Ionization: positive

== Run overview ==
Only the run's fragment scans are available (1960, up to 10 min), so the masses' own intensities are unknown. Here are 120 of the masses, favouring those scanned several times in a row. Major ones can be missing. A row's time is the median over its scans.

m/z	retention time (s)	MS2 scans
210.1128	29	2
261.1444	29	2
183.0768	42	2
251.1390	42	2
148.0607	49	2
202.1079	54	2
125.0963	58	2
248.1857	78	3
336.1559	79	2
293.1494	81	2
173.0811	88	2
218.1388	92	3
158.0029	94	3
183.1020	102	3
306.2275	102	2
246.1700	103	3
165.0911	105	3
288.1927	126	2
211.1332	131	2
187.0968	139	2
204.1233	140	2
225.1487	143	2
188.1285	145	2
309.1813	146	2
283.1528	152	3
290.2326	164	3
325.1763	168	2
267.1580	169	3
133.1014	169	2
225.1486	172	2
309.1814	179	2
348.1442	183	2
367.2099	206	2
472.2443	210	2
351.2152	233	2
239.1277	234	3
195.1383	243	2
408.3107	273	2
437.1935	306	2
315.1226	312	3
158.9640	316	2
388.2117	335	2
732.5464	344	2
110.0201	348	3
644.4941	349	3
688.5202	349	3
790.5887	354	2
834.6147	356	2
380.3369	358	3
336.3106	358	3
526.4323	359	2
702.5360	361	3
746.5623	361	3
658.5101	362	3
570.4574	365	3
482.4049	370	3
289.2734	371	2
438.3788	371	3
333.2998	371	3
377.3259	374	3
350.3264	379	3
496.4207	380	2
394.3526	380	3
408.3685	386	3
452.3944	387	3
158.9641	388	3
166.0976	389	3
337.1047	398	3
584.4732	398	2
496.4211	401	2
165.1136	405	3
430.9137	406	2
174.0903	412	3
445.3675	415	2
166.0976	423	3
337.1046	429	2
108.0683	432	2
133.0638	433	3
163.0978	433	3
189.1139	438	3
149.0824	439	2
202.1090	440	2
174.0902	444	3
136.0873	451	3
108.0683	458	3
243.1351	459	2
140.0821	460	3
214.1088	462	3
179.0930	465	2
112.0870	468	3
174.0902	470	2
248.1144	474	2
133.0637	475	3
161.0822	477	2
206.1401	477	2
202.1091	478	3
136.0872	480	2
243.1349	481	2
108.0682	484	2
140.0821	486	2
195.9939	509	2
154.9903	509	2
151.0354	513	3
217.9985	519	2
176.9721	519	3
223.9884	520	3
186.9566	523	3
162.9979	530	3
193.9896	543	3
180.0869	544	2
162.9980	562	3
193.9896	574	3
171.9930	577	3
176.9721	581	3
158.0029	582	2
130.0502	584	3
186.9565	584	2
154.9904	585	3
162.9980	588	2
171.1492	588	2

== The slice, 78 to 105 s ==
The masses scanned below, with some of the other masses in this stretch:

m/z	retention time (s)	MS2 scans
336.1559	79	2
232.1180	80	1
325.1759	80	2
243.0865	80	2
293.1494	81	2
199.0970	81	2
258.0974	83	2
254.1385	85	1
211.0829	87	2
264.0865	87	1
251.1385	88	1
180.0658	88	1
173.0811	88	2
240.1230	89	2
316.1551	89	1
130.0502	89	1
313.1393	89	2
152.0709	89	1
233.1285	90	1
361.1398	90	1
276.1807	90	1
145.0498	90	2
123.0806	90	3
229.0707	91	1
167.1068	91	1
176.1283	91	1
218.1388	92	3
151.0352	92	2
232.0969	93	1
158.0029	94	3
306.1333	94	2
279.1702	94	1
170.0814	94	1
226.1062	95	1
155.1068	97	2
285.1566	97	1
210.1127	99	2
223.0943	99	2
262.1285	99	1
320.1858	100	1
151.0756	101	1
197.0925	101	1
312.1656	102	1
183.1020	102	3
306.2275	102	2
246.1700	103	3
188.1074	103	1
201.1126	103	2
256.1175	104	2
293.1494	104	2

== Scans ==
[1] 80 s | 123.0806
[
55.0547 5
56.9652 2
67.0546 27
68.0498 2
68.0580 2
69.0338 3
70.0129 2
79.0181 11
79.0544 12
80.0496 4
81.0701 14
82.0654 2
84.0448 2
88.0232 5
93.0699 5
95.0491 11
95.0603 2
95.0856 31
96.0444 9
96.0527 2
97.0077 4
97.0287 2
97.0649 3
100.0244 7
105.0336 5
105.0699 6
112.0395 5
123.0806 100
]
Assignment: Likely formula C8H10O ([M+H]+, ion C8H11O+).
Fragment ions: m/z 123.0806 C8H11O+ precursor; m/z 105.0699 C8H9+ loss of H2O; m/z 97.0649 C6H9O+ loss of C2H2; m/z 95.0856 C7H11+ loss of CO; m/z 95.0491 C6H7O+ loss of C2H4; m/z 93.0699 C7H9+ loss of CH2O; m/z 81.0701 C6H9+ loss of C2H2O; m/z 79.0544 C6H7+ loss of C2H4O; m/z 79.0181 C5H3O+ loss of C3H8; m/z 69.0338 C4H5O+ loss of C4H6; m/z 67.0546 C5H7+ loss of C3H4O; m/z 55.0547 C4H7+ loss of C4H4O

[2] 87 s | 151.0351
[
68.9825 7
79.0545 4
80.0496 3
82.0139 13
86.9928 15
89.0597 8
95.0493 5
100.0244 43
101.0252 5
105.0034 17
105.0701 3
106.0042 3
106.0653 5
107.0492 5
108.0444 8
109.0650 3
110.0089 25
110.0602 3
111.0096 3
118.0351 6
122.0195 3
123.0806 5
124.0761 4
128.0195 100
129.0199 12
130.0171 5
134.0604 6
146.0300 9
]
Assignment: Probably not a sample metabolite as such: magnesium adduct ion, MgC5H7N2O2+.

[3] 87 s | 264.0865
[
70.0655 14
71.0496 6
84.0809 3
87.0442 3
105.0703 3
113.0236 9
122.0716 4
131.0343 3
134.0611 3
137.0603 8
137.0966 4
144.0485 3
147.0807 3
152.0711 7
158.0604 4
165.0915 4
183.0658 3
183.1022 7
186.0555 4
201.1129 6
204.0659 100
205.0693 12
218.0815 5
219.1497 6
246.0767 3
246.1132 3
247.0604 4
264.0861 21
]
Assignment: Likely formula C13H13NO5 ([M+H]+, ion C13H14NO5+).
Fragment ions: m/z 264.0861 C13H14NO5+ precursor; m/z 218.0815 C12H12NO3+ loss of CH2O2; m/z 204.0659 C11H10NO3+ loss of C2H4O2; m/z 152.0711 C8H10NO2+ loss of C5H4O3; m/z 137.0603 C8H9O2+ loss of C5H5NO3; m/z 113.0236 C5H5O3+ loss of C8H9NO2; m/z 71.0496 C4H7O+ loss of C9H7NO4; m/z 70.0655 C4H8N+ loss of C9H6O5

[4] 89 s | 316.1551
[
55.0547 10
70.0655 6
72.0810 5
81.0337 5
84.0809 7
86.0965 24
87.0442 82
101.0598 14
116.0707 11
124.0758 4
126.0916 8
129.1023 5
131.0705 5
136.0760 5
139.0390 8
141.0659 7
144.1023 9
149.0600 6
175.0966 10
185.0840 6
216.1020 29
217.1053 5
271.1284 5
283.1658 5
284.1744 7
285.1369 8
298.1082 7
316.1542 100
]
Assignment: Composition C18H22NO4+; not identified further.
Fragment ions: m/z 316.1542 C18H22NO4+ precursor; m/z 216.1020 C13H14NO2+ loss of C5H8O2; m/z 175.0966 C8H15O4+ loss of C10H7N; m/z 149.0600 C9H9O2+ loss of C9H13NO2; m/z 144.1023 C7H14NO2+ loss of C11H8O2; m/z 139.0390 C7H7O3+ loss of C11H15NO; m/z 136.0760 C8H10NO+ loss of C10H12O3; m/z 131.0705 C6H11O3+ loss of C12H11NO; m/z 126.0916 C7H12NO+ loss of C11H10O3; m/z 124.0758 C7H10NO+ loss of C11H12O3; m/z 116.0707 C5H10NO2+; m/z 101.0598 C5H9O2+; m/z 87.0442 C4H7O2+; m/z 86.0965 C5H12N+; m/z 84.0809 C5H10N+; m/z 81.0337 C5H5O+; m/z 72.0810 C4H10N+; m/z 70.0655 C4H8N+; m/z 55.0547 C4H7+

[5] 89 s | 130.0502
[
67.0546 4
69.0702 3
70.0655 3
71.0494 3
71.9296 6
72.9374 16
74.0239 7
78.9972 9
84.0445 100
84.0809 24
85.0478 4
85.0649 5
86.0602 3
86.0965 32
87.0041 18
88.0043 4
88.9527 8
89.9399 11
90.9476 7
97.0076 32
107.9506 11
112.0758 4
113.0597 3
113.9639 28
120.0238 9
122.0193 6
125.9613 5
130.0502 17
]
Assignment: Likely formula C5H7NO3 ([M+H]+, ion C5H8NO3+). Some main peaks are unassigned, so the spectrum may be mixed.

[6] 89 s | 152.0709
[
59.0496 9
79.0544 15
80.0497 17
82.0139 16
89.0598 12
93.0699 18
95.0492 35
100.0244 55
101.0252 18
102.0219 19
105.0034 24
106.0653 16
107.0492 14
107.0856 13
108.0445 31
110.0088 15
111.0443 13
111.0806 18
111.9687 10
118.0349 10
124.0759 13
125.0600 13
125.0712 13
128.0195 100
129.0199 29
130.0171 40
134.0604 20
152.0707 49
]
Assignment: Composition C8H10NO2+; not identified further. Possibly formed in the source. Some main peaks are unassigned, so the spectrum may be mixed.

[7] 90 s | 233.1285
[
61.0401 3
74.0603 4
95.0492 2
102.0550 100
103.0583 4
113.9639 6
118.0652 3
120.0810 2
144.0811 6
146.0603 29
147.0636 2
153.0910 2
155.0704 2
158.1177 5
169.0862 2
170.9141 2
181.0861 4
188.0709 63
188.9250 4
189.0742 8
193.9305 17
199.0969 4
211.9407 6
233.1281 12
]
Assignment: [M+H]+ of C13H16N2O2, probably 2-(dimethylamino)-3-(1H-indol-3-yl)propanoic acid, CN(C)C(Cc1c[nH]c2ccccc12)C(=O)O. Class: Indoles and derivatives.
Fragment ions: m/z 233.1281 C13H17N2O2+ precursor; m/z 188.0709 C11H10NO2+ loss of C2H7N; m/z 146.0603 C9H8NO+ loss of C4H9NO; m/z 144.0811 C10H10N+ loss of C3H7NO2; m/z 102.0550 C4H8NO2+ (piece *C(C(=O)O)N(C)C); m/z 74.0603 C3H8NO+ loss of C10H9NO
Candidates for C13H16N2O2 [M+H]+, with the chance of each: 2-(dimethylamino)-3-(1H-indol-3-yl)propanoic acid, CN(C)C(Cc1c[nH]c2ccccc12)C(=O)O (70%); other (30%)

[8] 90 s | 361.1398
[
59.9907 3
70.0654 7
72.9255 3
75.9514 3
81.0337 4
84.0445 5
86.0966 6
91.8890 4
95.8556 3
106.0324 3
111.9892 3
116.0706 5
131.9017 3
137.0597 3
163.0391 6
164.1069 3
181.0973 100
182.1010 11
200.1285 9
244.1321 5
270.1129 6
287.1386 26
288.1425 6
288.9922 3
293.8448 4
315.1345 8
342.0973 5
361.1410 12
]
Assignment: Likely formula C18H20N2O6 ([M+H]+, ion C18H21N2O6+).
Fragment ions: m/z 361.1410 C18H21N2O6+ precursor; m/z 315.1345 C17H19N2O4+ loss of CH2O2; m/z 287.1386 C16H19N2O3+ loss of C2H2O3; m/z 270.1129 C16H16NO3+ loss of C2H5NO3; m/z 181.0973 C9H13N2O2+ loss of C9H8O4; m/z 163.0391 C9H7O3+ loss of C9H14N2O3; m/z 116.0706 C5H10NO2+; m/z 86.0966 C5H12N+; m/z 84.0445 C4H6NO+; m/z 81.0337 C5H5O+; m/z 70.0654 C4H8N+

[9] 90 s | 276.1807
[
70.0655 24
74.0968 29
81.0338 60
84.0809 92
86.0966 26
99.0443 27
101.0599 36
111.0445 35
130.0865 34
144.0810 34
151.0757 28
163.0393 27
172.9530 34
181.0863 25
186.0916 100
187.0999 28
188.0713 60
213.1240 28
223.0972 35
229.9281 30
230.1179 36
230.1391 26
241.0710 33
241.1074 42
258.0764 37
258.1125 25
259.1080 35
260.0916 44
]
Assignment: Ion formula probably C13H26NO5+. Another ion of the same compound would help confirm this.

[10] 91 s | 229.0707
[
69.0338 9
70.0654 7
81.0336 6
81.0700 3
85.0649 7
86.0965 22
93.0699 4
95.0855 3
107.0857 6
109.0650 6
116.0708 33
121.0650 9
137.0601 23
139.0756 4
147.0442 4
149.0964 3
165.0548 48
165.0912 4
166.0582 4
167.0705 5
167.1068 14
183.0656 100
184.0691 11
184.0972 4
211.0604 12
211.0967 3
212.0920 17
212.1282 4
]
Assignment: Losses from the precursor: H2O to 211.0604, CH2O2 to 183.0656, CH2O2 + H2O to 165.0548. Small ions: 137.0601 C8H9O2+, 121.0650 C8H9O+, 109.0650 C7H9O+, 85.0649 C5H9O+, 81.0336 C5H5O+, 70.0654 C4H8N+, 69.0338 C4H5O+. Formula: undetermined. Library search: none.

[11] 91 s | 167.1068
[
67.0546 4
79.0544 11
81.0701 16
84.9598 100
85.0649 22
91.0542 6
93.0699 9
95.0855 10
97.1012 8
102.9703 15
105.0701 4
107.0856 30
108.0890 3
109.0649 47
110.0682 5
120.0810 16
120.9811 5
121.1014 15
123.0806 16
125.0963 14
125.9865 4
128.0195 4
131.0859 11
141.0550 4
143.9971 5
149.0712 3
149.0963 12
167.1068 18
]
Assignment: Losses from the precursor: H2O to 149.0963, C2H2O to 125.0963, CH2O2 to 121.1014, C2H4O2 to 107.0856. Small ions: 149.0963 C10H13O+, 125.0963 C8H13O+, 123.0806 C8H11O+, 121.1014 C9H13+, 120.0810 C8H10N+, 109.0649 C7H9O+, 107.0856 C8H11+, 97.1012 C7H13+, 95.0855 C7H11+, 93.0699 C7H9+, 91.0542 C7H7+, 85.0649 C5H9O+, 81.0701 C6H9+, 79.0544 C6H7+. Formula: undetermined. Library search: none.

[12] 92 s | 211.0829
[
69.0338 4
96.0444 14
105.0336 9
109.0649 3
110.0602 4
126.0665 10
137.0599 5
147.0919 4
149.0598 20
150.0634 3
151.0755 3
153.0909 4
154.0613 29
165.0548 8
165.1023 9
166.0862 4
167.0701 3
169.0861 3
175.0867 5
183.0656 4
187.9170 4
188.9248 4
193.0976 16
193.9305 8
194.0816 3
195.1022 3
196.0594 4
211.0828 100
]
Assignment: Composition C8H11N4O3+; not identified further. A better scan would help confirm this.

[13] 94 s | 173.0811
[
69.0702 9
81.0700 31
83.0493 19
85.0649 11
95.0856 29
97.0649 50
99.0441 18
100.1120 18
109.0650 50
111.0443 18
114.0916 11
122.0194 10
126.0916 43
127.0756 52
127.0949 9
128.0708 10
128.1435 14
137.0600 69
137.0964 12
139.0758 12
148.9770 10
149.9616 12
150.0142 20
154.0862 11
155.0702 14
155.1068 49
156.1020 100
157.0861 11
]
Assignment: Likely formula C8H12O4 ([M+H]+, ion C8H13O4+).
Fragment ions: m/z 155.0702 C8H11O3+ loss of H2O; m/z 137.0600 C8H9O2+ loss of 2 H2O; m/z 127.0756 C7H11O2+ loss of CH2O2; m/z 111.0443 C6H7O2+ loss of C2H6O2; m/z 109.0650 C7H9O+ loss of CH2O2 + H2O; m/z 99.0441 C5H7O2+ loss of C3H6O2; m/z 97.0649 C6H9O+ loss of C2H4O3; m/z 95.0856 C7H11+ loss of CH2O4; m/z 85.0649 C5H9O+ loss of C3H4O3; m/z 83.0493 C5H7O+ loss of C3H6O3; m/z 81.0700 C6H9+ loss of C2H4O4; m/z 69.0702 C5H9+ loss of C3H4O4

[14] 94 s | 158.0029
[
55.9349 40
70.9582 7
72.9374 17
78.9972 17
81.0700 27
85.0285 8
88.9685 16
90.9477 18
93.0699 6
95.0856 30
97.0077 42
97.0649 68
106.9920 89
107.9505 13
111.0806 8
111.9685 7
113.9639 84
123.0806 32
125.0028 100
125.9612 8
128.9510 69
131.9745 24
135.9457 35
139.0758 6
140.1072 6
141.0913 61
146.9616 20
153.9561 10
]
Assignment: Probably not a sample metabolite as such: iron adduct ion, FeC5H10O2+.

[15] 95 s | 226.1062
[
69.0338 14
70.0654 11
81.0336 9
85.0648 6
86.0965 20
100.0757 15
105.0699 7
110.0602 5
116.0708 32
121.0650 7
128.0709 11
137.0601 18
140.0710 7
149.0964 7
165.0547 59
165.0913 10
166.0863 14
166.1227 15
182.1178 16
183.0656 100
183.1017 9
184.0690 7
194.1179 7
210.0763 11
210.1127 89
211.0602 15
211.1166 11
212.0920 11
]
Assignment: Losses from the precursor: C2H4O2 to 166.0863. Small ions: 166.1227 C10H16NO+, 165.0913 C10H13O2+, 149.0964 C10H13O+, 140.0710 C7H10NO2+, 137.0601 C8H9O2+, 128.0709 C6H10NO2+, 121.0650 C8H9O+, 116.0708 C5H10NO2+, 110.0602 C6H8NO+, 105.0699 C8H9+, 100.0757 C5H10NO+, 86.0965 C5H12N+, 85.0648 C5H9O+, 81.0336 C5H5O+, 70.0654 C4H8N+, 69.0338 C4H5O+. Formula: undetermined. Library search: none.

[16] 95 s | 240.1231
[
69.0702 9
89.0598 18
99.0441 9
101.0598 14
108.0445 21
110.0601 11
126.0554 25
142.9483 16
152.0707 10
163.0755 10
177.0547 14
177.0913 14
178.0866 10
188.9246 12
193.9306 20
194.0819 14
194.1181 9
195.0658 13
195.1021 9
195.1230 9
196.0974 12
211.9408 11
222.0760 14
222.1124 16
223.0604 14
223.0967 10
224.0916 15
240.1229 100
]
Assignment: Likely formula C12H17NO4 ([M+H]+, ion C12H18NO4+).
Fragment ions: m/z 240.1229 C12H18NO4+ precursor; m/z 224.0916 C11H14NO4+ loss of CH4; m/z 223.0967 C12H15O4+ loss of NH3; m/z 222.1124 C12H16NO3+ loss of H2O; m/z 196.0974 C10H14NO3+ loss of C2H4O; m/z 195.1021 C11H15O3+ loss of CH3NO; m/z 195.0658 C10H11O4+ loss of C2H7N; m/z 194.1181 C11H16NO2+ loss of CH2O2; m/z 194.0819 C10H12NO3+ loss of C2H6O; m/z 178.0866 C10H12NO2+ loss of C2H6O2; m/z 177.0913 C11H13O2+ loss of CH5NO2; m/z 177.0547 C10H9O3+; m/z 163.0755 C10H11O2+ loss of C2H7NO2; m/z 152.0707 C8H10NO2+ loss of C4H8O2; m/z 126.0554 C6H8NO2+ loss of C6H10O2; m/z 110.0601 C6H8NO+ loss of C6H10O3; m/z 108.0445 C6H6NO+ loss of C6H12O3; m/z 101.0598 C5H9O2+ loss of C7H9NO2; m/z 99.0441 C5H7O2+ loss of C7H11NO2; m/z 89.0598 C4H9O2+ loss of C8H9NO2; m/z 69.0702 C5H9+ loss of C7H9NO4

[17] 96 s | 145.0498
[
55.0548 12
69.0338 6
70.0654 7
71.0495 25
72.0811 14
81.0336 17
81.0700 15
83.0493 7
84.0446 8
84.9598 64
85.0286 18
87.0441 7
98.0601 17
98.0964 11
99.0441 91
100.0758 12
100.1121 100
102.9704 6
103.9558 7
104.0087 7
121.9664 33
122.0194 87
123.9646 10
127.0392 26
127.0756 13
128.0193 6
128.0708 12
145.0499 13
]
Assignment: Composition C6H9O4+; not identified further. Some main peaks are unassigned, so the spectrum may be mixed.

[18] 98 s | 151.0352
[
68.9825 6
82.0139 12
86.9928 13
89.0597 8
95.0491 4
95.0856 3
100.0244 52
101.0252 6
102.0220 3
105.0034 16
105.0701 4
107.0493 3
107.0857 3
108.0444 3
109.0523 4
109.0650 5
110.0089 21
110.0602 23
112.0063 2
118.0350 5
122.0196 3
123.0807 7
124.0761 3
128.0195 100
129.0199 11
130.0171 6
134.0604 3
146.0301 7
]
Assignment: Probably not a sample metabolite as such: magnesium adduct ion, MgC5H7N2O2+.

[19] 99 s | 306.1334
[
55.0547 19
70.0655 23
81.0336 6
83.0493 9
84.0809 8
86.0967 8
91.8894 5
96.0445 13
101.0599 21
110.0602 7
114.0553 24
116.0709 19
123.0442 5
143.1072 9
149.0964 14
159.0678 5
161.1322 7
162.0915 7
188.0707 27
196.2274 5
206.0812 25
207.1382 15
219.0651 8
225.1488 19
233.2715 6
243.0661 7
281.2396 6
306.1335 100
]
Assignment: Ion formula probably C16H20NO5+. A better scan would help confirm this.
Fragment ions: m/z 306.1335 C16H20NO5+ precursor; m/z 243.0661 C14H11O4+; m/z 219.0651 C12H11O4+ loss of C4H9NO; m/z 207.1382 C13H19O2+ loss of C3HNO3; m/z 206.0812 C11H12NO3+ loss of C5H8O2; m/z 188.0707 C11H10NO2+ loss of C5H10O3; m/z 162.0915 C10H12NO+ loss of C6H8O4; m/z 161.1322 C12H17+ loss of C4H3NO5; m/z 159.0678 C10H9NO+•; m/z 149.0964 C10H13O+ loss of C6H7NO4; m/z 143.1072 C8H15O2+ loss of C8H5NO3; m/z 123.0442 C7H7O2+ loss of C9H13NO3; m/z 116.0709 C5H10NO2+ loss of C11H10O3; m/z 114.0553 C5H8NO2+ loss of C11H12O3; m/z 110.0602 C6H8NO+ loss of C10H12O4; m/z 101.0599 C5H9O2+; m/z 96.0445 C5H6NO+; m/z 86.0967 C5H12N+; m/z 84.0809 C5H10N+; m/z 83.0493 C5H7O+; m/z 81.0336 C5H5O+; m/z 70.0655 C4H8N+; m/z 55.0547 C4H7+

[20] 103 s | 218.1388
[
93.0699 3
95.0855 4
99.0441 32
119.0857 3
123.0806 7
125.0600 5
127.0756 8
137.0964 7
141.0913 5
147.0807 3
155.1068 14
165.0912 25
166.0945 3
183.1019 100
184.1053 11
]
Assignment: Likely formula C10H16O4 ([M+NH4]+, ion C10H20NO4+).
Fragment ions: m/z 183.1019 C10H15O3+ loss of H2O + NH3; m/z 165.0912 C10H13O2+ loss of 2 H2O + NH3; m/z 155.1068 C9H15O2+ loss of CH5NO2; m/z 141.0913 C8H13O2+ loss of C2H7NO2; m/z 137.0964 C9H13O+; m/z 127.0756 C7H11O2+ loss of C3H9NO2; m/z 125.0600 C7H9O2+; m/z 123.0806 C8H11O+; m/z 99.0441 C5H7O2+ loss of C5H13NO2
Candidates for C10H16O4 [M+NH4]+, with the chance of each: 6,9-dioxo-decanoic acid, CC(=O)CCC(=O)CCCCC(=O)O (18%); other (82%)

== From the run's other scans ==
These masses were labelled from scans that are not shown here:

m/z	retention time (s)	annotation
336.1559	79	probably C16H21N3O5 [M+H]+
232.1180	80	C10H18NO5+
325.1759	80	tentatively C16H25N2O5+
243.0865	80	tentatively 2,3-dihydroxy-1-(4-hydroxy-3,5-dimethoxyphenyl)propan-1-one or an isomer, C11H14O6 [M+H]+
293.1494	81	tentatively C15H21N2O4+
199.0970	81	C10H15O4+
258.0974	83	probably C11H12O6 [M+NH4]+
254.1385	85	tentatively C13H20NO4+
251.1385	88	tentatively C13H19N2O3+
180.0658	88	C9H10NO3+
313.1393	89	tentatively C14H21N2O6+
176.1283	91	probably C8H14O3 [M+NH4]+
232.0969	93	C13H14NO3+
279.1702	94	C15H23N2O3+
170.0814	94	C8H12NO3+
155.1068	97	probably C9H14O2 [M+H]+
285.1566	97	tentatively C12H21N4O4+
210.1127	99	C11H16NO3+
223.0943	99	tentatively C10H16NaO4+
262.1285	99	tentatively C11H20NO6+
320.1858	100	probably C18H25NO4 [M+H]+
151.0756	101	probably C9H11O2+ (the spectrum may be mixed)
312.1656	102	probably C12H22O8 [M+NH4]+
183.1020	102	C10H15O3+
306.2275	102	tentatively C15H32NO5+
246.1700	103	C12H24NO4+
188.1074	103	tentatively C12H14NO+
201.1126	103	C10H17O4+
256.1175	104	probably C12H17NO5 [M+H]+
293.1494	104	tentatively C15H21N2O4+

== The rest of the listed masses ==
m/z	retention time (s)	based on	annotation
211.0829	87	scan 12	probably C8H11N4O3+
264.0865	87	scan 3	probably C13H13NO5 [M+H]+
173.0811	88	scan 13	probably C8H12O4 [M+H]+
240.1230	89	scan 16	probably C12H17NO4 [M+H]+
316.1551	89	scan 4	C18H22NO4+
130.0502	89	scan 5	probably C5H7NO3 [M+H]+ (the spectrum may be mixed)
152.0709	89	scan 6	probably C8H10NO2+ (the spectrum may be mixed)
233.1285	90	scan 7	likely 2-(dimethylamino)-3-(1H-indol-3-yl)propanoic acid, C13H16N2O2 [M+H]+
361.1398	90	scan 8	probably C18H20N2O6 [M+H]+
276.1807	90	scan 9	tentatively C13H26NO5+
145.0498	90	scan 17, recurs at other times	probably C6H9O4+ (the spectrum may be mixed) (perhaps background, or a peak's tail)
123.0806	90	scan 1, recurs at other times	probably C8H10O [M+H]+ (perhaps background, or a peak's tail)
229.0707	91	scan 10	unknown
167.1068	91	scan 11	unknown
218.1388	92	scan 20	probably C10H16O4 [M+NH4]+
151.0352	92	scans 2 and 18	probably a magnesium adduct ion
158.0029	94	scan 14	probably an iron adduct ion
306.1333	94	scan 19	tentatively C16H20NO5+
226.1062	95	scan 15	unknown
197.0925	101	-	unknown